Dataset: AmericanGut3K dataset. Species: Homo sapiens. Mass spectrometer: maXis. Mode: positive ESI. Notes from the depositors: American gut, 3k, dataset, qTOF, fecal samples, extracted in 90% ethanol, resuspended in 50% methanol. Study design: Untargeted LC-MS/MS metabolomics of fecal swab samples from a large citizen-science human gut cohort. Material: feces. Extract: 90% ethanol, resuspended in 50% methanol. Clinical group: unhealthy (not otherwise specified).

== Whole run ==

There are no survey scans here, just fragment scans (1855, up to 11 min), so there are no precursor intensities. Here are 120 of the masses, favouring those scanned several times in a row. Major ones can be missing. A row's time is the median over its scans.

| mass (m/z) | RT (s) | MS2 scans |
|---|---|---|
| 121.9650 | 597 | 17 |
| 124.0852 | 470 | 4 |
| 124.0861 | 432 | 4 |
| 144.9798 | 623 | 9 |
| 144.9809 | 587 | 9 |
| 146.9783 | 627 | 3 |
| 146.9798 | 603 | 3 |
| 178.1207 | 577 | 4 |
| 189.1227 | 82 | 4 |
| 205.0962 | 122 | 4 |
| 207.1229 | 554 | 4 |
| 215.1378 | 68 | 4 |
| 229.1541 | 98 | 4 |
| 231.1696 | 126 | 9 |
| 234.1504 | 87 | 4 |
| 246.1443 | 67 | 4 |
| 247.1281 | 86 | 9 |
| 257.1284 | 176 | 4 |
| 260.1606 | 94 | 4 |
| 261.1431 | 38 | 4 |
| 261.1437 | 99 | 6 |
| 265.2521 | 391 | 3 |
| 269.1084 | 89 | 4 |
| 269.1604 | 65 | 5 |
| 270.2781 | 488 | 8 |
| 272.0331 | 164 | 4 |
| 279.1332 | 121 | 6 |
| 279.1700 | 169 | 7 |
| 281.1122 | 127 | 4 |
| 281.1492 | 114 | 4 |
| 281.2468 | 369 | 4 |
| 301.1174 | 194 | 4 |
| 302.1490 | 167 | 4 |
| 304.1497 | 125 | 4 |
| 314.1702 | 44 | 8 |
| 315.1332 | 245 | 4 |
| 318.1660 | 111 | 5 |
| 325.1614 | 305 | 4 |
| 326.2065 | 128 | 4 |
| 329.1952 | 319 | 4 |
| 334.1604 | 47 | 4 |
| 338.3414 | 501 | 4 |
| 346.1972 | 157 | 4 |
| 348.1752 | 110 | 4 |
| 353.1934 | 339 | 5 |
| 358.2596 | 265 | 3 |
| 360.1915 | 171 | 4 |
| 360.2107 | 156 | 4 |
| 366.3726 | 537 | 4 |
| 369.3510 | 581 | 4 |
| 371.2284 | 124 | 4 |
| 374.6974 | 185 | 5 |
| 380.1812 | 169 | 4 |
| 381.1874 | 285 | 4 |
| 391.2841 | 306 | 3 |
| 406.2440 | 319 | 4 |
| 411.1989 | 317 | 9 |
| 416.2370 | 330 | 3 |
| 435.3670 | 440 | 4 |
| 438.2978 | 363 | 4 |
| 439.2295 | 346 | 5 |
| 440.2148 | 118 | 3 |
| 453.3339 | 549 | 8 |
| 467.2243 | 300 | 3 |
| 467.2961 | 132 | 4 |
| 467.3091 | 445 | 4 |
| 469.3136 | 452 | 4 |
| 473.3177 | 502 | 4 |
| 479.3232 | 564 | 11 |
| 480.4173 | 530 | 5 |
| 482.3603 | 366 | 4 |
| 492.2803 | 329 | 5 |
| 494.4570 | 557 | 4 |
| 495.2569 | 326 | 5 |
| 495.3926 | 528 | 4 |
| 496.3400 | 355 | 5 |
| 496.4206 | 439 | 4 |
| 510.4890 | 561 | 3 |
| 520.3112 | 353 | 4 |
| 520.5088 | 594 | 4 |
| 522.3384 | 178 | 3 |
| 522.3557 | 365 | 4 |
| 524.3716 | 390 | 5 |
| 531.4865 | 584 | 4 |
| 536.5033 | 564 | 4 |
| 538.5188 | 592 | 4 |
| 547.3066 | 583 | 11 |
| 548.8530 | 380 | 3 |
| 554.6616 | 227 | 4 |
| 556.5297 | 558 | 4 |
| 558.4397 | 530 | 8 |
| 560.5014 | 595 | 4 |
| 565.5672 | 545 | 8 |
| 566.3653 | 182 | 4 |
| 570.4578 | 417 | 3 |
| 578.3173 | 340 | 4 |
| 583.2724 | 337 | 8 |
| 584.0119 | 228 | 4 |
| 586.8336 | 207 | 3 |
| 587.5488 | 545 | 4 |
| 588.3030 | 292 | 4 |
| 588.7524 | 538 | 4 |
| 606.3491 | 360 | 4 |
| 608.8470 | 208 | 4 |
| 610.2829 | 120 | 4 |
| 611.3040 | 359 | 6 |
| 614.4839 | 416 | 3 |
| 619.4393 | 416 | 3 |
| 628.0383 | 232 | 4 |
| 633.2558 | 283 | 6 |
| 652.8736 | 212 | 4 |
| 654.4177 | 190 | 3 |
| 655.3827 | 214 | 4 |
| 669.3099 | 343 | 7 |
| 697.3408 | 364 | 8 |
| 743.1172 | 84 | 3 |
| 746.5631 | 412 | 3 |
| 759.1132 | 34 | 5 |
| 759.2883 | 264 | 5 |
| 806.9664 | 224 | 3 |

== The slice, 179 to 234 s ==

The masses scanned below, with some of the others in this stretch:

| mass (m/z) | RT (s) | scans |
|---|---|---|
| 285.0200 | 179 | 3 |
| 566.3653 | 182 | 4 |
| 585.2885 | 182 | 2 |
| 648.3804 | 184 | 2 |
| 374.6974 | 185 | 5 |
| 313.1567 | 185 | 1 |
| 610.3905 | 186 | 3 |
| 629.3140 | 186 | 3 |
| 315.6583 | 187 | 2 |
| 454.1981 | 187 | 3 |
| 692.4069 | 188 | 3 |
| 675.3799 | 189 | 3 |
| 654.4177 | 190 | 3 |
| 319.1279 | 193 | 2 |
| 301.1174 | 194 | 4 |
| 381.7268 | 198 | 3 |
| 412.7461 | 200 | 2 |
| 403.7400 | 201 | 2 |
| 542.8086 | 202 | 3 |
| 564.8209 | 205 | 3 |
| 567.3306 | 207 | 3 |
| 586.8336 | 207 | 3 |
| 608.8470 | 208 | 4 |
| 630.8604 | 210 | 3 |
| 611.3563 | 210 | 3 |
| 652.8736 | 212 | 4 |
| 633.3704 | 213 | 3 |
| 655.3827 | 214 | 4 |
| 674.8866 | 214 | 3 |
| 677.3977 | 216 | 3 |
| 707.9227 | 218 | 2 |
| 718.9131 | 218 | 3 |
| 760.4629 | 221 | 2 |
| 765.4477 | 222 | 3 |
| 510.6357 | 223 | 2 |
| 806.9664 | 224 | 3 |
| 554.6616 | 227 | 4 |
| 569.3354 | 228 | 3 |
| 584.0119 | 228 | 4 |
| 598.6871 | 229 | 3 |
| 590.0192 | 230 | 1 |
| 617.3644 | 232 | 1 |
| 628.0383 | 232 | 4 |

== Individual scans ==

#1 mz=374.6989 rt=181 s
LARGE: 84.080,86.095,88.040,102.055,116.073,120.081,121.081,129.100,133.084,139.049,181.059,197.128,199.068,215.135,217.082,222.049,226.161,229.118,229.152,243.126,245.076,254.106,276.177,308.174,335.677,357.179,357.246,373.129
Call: Small ions: 139.049 C6H7N2O2+, 120.081 C8H10N+, 102.055 C4H8NO2+, 88.040 C3H6NO2+, 86.095 C5H12N+, 84.080 C5H10N+. Commonly read as 120.081 (phenylalanine immonium), 86.095 (leucine or isoleucine immonium), 84.080 (lysine or pipecolate immonium), though other structures fit.

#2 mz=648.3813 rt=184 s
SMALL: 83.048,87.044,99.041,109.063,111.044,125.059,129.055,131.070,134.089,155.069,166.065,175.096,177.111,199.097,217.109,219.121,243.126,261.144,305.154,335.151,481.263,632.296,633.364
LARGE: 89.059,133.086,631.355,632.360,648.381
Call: Ion C28H58NO15+, likely [M+NH4]+ of C28H54O15; structure open.

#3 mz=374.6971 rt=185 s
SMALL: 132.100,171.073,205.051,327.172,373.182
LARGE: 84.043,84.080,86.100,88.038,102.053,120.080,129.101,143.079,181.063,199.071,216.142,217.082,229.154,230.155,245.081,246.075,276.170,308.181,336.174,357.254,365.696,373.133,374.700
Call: Small ions: 120.080 C8H10N+, 84.080 C5H10N+. Commonly read as 120.080 (phenylalanine immonium), though other structures fit.

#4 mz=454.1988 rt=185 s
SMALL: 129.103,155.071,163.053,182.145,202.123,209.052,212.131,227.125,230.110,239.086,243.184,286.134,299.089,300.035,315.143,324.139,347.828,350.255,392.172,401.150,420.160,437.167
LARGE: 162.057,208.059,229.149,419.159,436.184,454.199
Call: Mass differences fit H2O to 436.184, H2O + NH3 to 419.159.

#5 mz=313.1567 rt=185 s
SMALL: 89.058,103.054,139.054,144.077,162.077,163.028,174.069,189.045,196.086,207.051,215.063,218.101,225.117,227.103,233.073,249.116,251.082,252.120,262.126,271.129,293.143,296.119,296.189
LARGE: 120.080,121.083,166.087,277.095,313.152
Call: Phe-Phe, NC(Cc1ccccc1)C(=O)NC(Cc1ccccc1)C(=O)O or a close isomer (C18H20N2O3, [M+H]+). This scan alone may not settle the call.
Fragment ions: 313.152 C18H21N2O3+ precursor; 251.082 C15H11N2O2+; 120.080 C8H10N+

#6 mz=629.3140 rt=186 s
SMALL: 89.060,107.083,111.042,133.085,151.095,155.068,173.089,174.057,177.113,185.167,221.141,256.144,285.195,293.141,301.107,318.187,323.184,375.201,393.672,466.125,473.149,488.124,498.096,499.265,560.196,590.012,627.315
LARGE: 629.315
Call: Small ions: 89.060 C4H9O2+. Commonly read as 89.060 (polyethylene glycol unit), though other structures fit.

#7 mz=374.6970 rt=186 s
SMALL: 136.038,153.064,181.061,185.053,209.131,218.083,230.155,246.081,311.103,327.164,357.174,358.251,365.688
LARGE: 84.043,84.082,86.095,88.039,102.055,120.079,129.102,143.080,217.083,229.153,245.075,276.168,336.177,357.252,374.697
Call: Small ions: 102.055 C4H8NO2+, 88.039 C3H6NO2+, 84.043 C4H6NO+.

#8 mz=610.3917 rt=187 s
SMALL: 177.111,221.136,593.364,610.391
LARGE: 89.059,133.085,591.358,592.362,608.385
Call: Ion formula probably C26H58NO14+. The selected precursor is its M+2 isotope peak.

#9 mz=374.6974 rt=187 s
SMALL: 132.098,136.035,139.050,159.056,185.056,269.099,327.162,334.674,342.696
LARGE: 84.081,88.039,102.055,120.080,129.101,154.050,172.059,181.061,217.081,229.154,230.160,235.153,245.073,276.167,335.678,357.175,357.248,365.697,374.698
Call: Small ions: 120.080 C8H10N+, 102.055 C4H8NO2+, 88.039 C3H6NO2+, 84.081 C5H10N+. Commonly read as 84.081 (lysine or pipecolate immonium), though other structures fit.

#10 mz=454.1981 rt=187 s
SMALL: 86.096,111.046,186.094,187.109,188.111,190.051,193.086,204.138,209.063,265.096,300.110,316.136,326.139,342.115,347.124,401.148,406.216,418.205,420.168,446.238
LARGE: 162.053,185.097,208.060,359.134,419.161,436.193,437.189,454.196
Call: Small ions: 86.096 C5H12N+.

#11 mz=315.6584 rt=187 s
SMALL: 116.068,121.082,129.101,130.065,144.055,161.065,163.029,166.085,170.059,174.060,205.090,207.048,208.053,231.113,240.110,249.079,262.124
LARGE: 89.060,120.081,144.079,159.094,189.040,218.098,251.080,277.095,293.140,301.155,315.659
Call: Small ions: 89.060 C4H9O2+. Commonly read as 89.060 (polyethylene glycol unit), though other structures fit.

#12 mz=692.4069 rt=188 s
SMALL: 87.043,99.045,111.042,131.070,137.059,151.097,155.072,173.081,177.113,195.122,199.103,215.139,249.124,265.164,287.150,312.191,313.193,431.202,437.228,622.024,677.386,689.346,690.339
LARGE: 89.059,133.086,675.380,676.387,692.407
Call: Ion C30H62NO16+, likely [M+NH4]+ of C30H58O16; structure open.
Chance of each structure for C30H58O16 [M+NH4]+: OCCOCCOCCOCCOCCOCCOC1COC2C(OCCOCCOCCOCCOCCOCCO)COC12 (in silico) 8%; O=C(O)CCCCC(=O)OCCOCCOCCOCCOCCOCCOCCOCCOCCOCCOCCOCCO 4%; O=C(CCCCC(=O)OCCOCCOCCOCCOCCOCCO)OCCOCCOCCOCCOCCOCCO (in silico) 3%; not listed 85%
Fragment ions: 692.407 C30H62NO16+ precursor; 675.380 C30H59O16+ (loss of NH3); 312.191 C17H28O5+•; 265.164 C12H25O6+; 195.122 C8H19O5+; 173.081 C8H13O4+; 155.072 C11H9N+•; 137.059 C8H9O2+; 133.086 C6H13O3+; 131.070 C6H11O3+; 89.059 C4H9O2+; 87.043 C4H7O2+

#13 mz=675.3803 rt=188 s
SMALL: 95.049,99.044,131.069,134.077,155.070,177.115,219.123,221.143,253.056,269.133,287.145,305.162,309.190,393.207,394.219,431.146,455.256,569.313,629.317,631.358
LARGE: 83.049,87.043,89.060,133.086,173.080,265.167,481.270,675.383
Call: Appears at about the same time as scan 12, and together they fit one molecule, C30H58O16, as [M+NH4]+ there and [M+H]+ here. Without that clue: Small ions: 155.070 C8H11O3+, 133.086 C6H13O3+, 99.044 C5H7O2+, 95.049 C6H7O+, 87.043 C4H7O2+. Commonly read as 133.086 (polyethylene glycol unit), though other structures fit.

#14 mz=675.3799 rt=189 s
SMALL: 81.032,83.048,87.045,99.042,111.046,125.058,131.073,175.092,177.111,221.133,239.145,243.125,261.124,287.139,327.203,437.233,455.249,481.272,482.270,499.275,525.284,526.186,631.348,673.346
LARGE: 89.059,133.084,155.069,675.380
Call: Comes out with scan 12, and together they fit one molecule, C30H58O16, as [M+NH4]+ there and [M+H]+ here. That would make the ion C30H59O16+.
Chance of each structure for C30H58O16 [M+H]+: COCC(OC)C(OC)C(OC1OC(COC2OC(COC)C(OC)C(OC)C2OC)C(OC)C(OC)C1OC)C(COC)OC 10%; COC(=O)CCOCCOCCOCCOCCOCCOCCOCCOCCOCCOCCOCCOCCC(=O)OC 8%; COCC(OC)C(OC)C(OC)C(COC1OC(COC)C(OC)C(OC2OC(COC)C(OC)C(OC)C2OC)C1OC)OC 8%; COCC(OC)C(OC)C(OC)C(COC1OC(COC2OC(COC)C(OC)C(OC)C2OC)C(OC)C(OC)C1OC)OC 7%; COC(=O)CCOCCOCCOCCOCCOCCOCCOCCOCCOCCOCCOCCOCCOC(C)=O 6%; not listed 61%
Fragment ions: 675.380 C30H59O16+ precursor; 631.348 C28H55O15+ (loss of C2H4O); 499.275 C22H43O12+; 455.249 C20H39O11+; 437.233 C20H37O10+; 155.069 C8H11O3+; 133.084 C6H13O3+; 89.059 C4H9O2+; 81.032 C5H5O+

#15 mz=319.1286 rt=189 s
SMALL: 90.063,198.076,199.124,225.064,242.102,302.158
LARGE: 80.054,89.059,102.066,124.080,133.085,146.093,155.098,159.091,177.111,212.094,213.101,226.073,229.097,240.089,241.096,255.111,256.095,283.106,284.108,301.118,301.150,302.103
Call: Ion formula probably C16H19N2O5+.
Fragment ions: 301.118 C16H17N2O4+ (loss of H2O); 283.106 C16H15N2O3+ (loss of 2 H2O); 256.095 C15H14NO3+ (loss of CH5NO2); 255.111 C15H15N2O2+ (loss of CH2O2 + H2O); 241.096 C14H13N2O2+ (loss of C2H6O3); 240.089 C14H12N2O2+•; 229.097 C13H13N2O2+ (loss of C3H6O3); 226.073 C13H10N2O2+•; 225.064 C13H9N2O2+; 213.101 C13H13N2O+; 212.094 C13H12N2O+•; 198.076 C9H12NO4+; 159.091 C10H11N2+; 133.085 C6H13O3+; 89.059 C4H9O2+

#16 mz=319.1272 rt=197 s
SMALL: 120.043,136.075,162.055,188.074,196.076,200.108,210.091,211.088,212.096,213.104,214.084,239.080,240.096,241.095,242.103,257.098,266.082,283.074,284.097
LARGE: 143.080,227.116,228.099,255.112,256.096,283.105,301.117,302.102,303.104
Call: Ion formula C16H19N2O5+; adduct and structure open.
Chance of each structure for C16H18N2O5 [M+H]+: C=CC1=C(C)C(=O)NC1(O)C=C1NC(=O)C(CCC(=O)O)=C1C 18%; C=CC1=C(C)C(O)(C=C2NC(=O)C(CCC(=O)O)=C2C)NC1=O 7%; C=CC1=C(C)C(=O)NC1=CC1(O)NC(=O)C(CCC(=O)O)=C1C 6%; C=CC1=C(C)C(=CC2(O)NC(=O)C(CCC(=O)O)=C2C)NC1=O 4%; not listed 65%
Fragment ions: 302.102 C16H16NO5+ (loss of NH3); 301.117 C16H17N2O4+ (loss of H2O); 283.105 C16H15N2O3+ (loss of 2 H2O); 256.096 C15H14NO3+ (loss of CH5NO2); 255.112 C15H15N2O2+ (loss of CH2O2 + H2O); 241.095 C14H13N2O2+ (loss of C2H6O3); 239.080 C14H11N2O2+; 228.099 C11H16O5+•; 227.116 C14H15N2O+ (loss of C2H4O4); 214.084 C13H12NO2+; 210.091 C14H12NO+; 162.055 C9H8NO2+; 143.080 C6H11N2O2+; 136.075 C8H10NO+

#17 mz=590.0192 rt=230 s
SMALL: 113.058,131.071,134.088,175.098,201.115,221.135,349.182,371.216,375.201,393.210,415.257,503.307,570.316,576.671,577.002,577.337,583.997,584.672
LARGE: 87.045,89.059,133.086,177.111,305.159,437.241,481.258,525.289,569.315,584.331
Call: Small ions: 133.086 C6H13O3+, 131.071 C6H11O3+, 89.059 C4H9O2+. Commonly read as 133.086 (polyethylene glycol unit), 89.059 (polyethylene glycol unit), though other structures fit.

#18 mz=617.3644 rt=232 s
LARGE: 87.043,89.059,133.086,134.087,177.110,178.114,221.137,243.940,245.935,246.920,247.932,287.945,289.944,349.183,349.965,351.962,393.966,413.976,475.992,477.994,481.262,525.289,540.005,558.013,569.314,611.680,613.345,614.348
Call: Small ions: 133.086 C6H13O3+, 89.059 C4H9O2+, 87.043 C4H7O2+. Commonly read as 133.086 (polyethylene glycol unit), 89.059 (polyethylene glycol unit), though other structures fit.

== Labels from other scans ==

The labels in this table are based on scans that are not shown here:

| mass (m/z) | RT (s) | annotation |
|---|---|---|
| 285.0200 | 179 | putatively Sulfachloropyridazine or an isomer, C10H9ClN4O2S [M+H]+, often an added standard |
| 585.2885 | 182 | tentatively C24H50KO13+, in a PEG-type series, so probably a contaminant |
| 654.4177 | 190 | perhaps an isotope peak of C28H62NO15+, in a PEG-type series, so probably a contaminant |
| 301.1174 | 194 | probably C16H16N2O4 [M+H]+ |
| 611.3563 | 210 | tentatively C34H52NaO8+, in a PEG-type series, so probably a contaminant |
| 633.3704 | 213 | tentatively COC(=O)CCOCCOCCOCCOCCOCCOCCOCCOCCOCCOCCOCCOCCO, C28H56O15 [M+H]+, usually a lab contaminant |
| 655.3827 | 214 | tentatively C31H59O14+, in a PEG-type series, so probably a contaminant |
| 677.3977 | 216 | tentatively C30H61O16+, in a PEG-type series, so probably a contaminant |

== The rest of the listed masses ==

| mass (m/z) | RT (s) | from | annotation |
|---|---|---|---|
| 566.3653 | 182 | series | likely an ethoxylated polymer, in a series with steps of C2H4O |
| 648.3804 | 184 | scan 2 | probably C28H54O15 [M+NH4]+, in a PEG-type series, so probably a contaminant |
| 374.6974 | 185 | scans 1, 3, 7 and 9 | unassigned |
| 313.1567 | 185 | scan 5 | likely Phe-Phe or an isomer, C18H20N2O3 [M+H]+ |
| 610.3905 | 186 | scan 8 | perhaps an isotope peak of C26H58NO14+, in a PEG-type series, so probably a contaminant |
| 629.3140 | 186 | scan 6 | unassigned |
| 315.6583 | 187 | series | likely an ethoxylated polymer, in a series with steps of C2H4O |
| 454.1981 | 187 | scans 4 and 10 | unassigned |
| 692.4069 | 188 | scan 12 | probably C30H58O16 [M+NH4]+, in a PEG-type series, so probably a contaminant |
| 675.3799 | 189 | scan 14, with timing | probably [M+H]+ of the molecule that gives 692.4069 (C30H58O16), in a PEG-type series, so probably a contaminant |
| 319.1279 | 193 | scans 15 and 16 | tentatively C16H19N2O5+ |
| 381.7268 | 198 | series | likely an ethoxylated polymer, in a series with steps of C2H4O |
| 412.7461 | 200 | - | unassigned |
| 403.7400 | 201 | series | likely an ethoxylated polymer, in a series with steps of C2H4O |
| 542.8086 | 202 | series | likely an ethoxylated polymer, in a series with steps of C2H4O |
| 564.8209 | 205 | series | likely an ethoxylated polymer, in a series with steps of C2H4O |
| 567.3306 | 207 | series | likely an ethoxylated polymer, in a series with steps of C2H4O |
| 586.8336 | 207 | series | likely an ethoxylated polymer, in a series with steps of C2H4O |
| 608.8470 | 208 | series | likely an ethoxylated polymer, in a series with steps of C2H4O |
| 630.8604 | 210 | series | likely an ethoxylated polymer, in a series with steps of C2H4O |
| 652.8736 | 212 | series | likely an ethoxylated polymer, in a series with steps of C2H4O |
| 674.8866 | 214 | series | likely an ethoxylated polymer, in a series with steps of C2H4O |
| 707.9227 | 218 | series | likely an ethoxylated polymer, in a series with steps of C2H4O |
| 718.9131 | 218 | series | likely an ethoxylated polymer, in a series with steps of C2H4O |
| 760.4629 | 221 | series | likely an ethoxylated polymer, in a series with steps of C2H4O |
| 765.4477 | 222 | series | likely an ethoxylated polymer, in a series with steps of C2H4O |
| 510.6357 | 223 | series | likely an ethoxylated polymer, in a series with steps of C2H4O |
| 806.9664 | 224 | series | likely an ethoxylated polymer, in a series with steps of C2H4O |
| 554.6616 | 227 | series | likely an ethoxylated polymer, in a series with steps of C2H4O |
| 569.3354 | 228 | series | likely an ethoxylated polymer, in a series with steps of C2H4O |
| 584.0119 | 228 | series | likely an ethoxylated polymer, in a series with steps of C2H4O |
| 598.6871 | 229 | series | likely an ethoxylated polymer, in a series with steps of C2H4O |
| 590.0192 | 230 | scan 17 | unassigned |
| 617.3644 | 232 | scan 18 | unassigned |
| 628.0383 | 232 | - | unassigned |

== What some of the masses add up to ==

- At 188 s, 2 masses probably come from one molecule, C30H58O16, in a PEG-type series, so probably a contaminant: 692.4069 [M+NH4]+ and 675.3799 [M+H]+.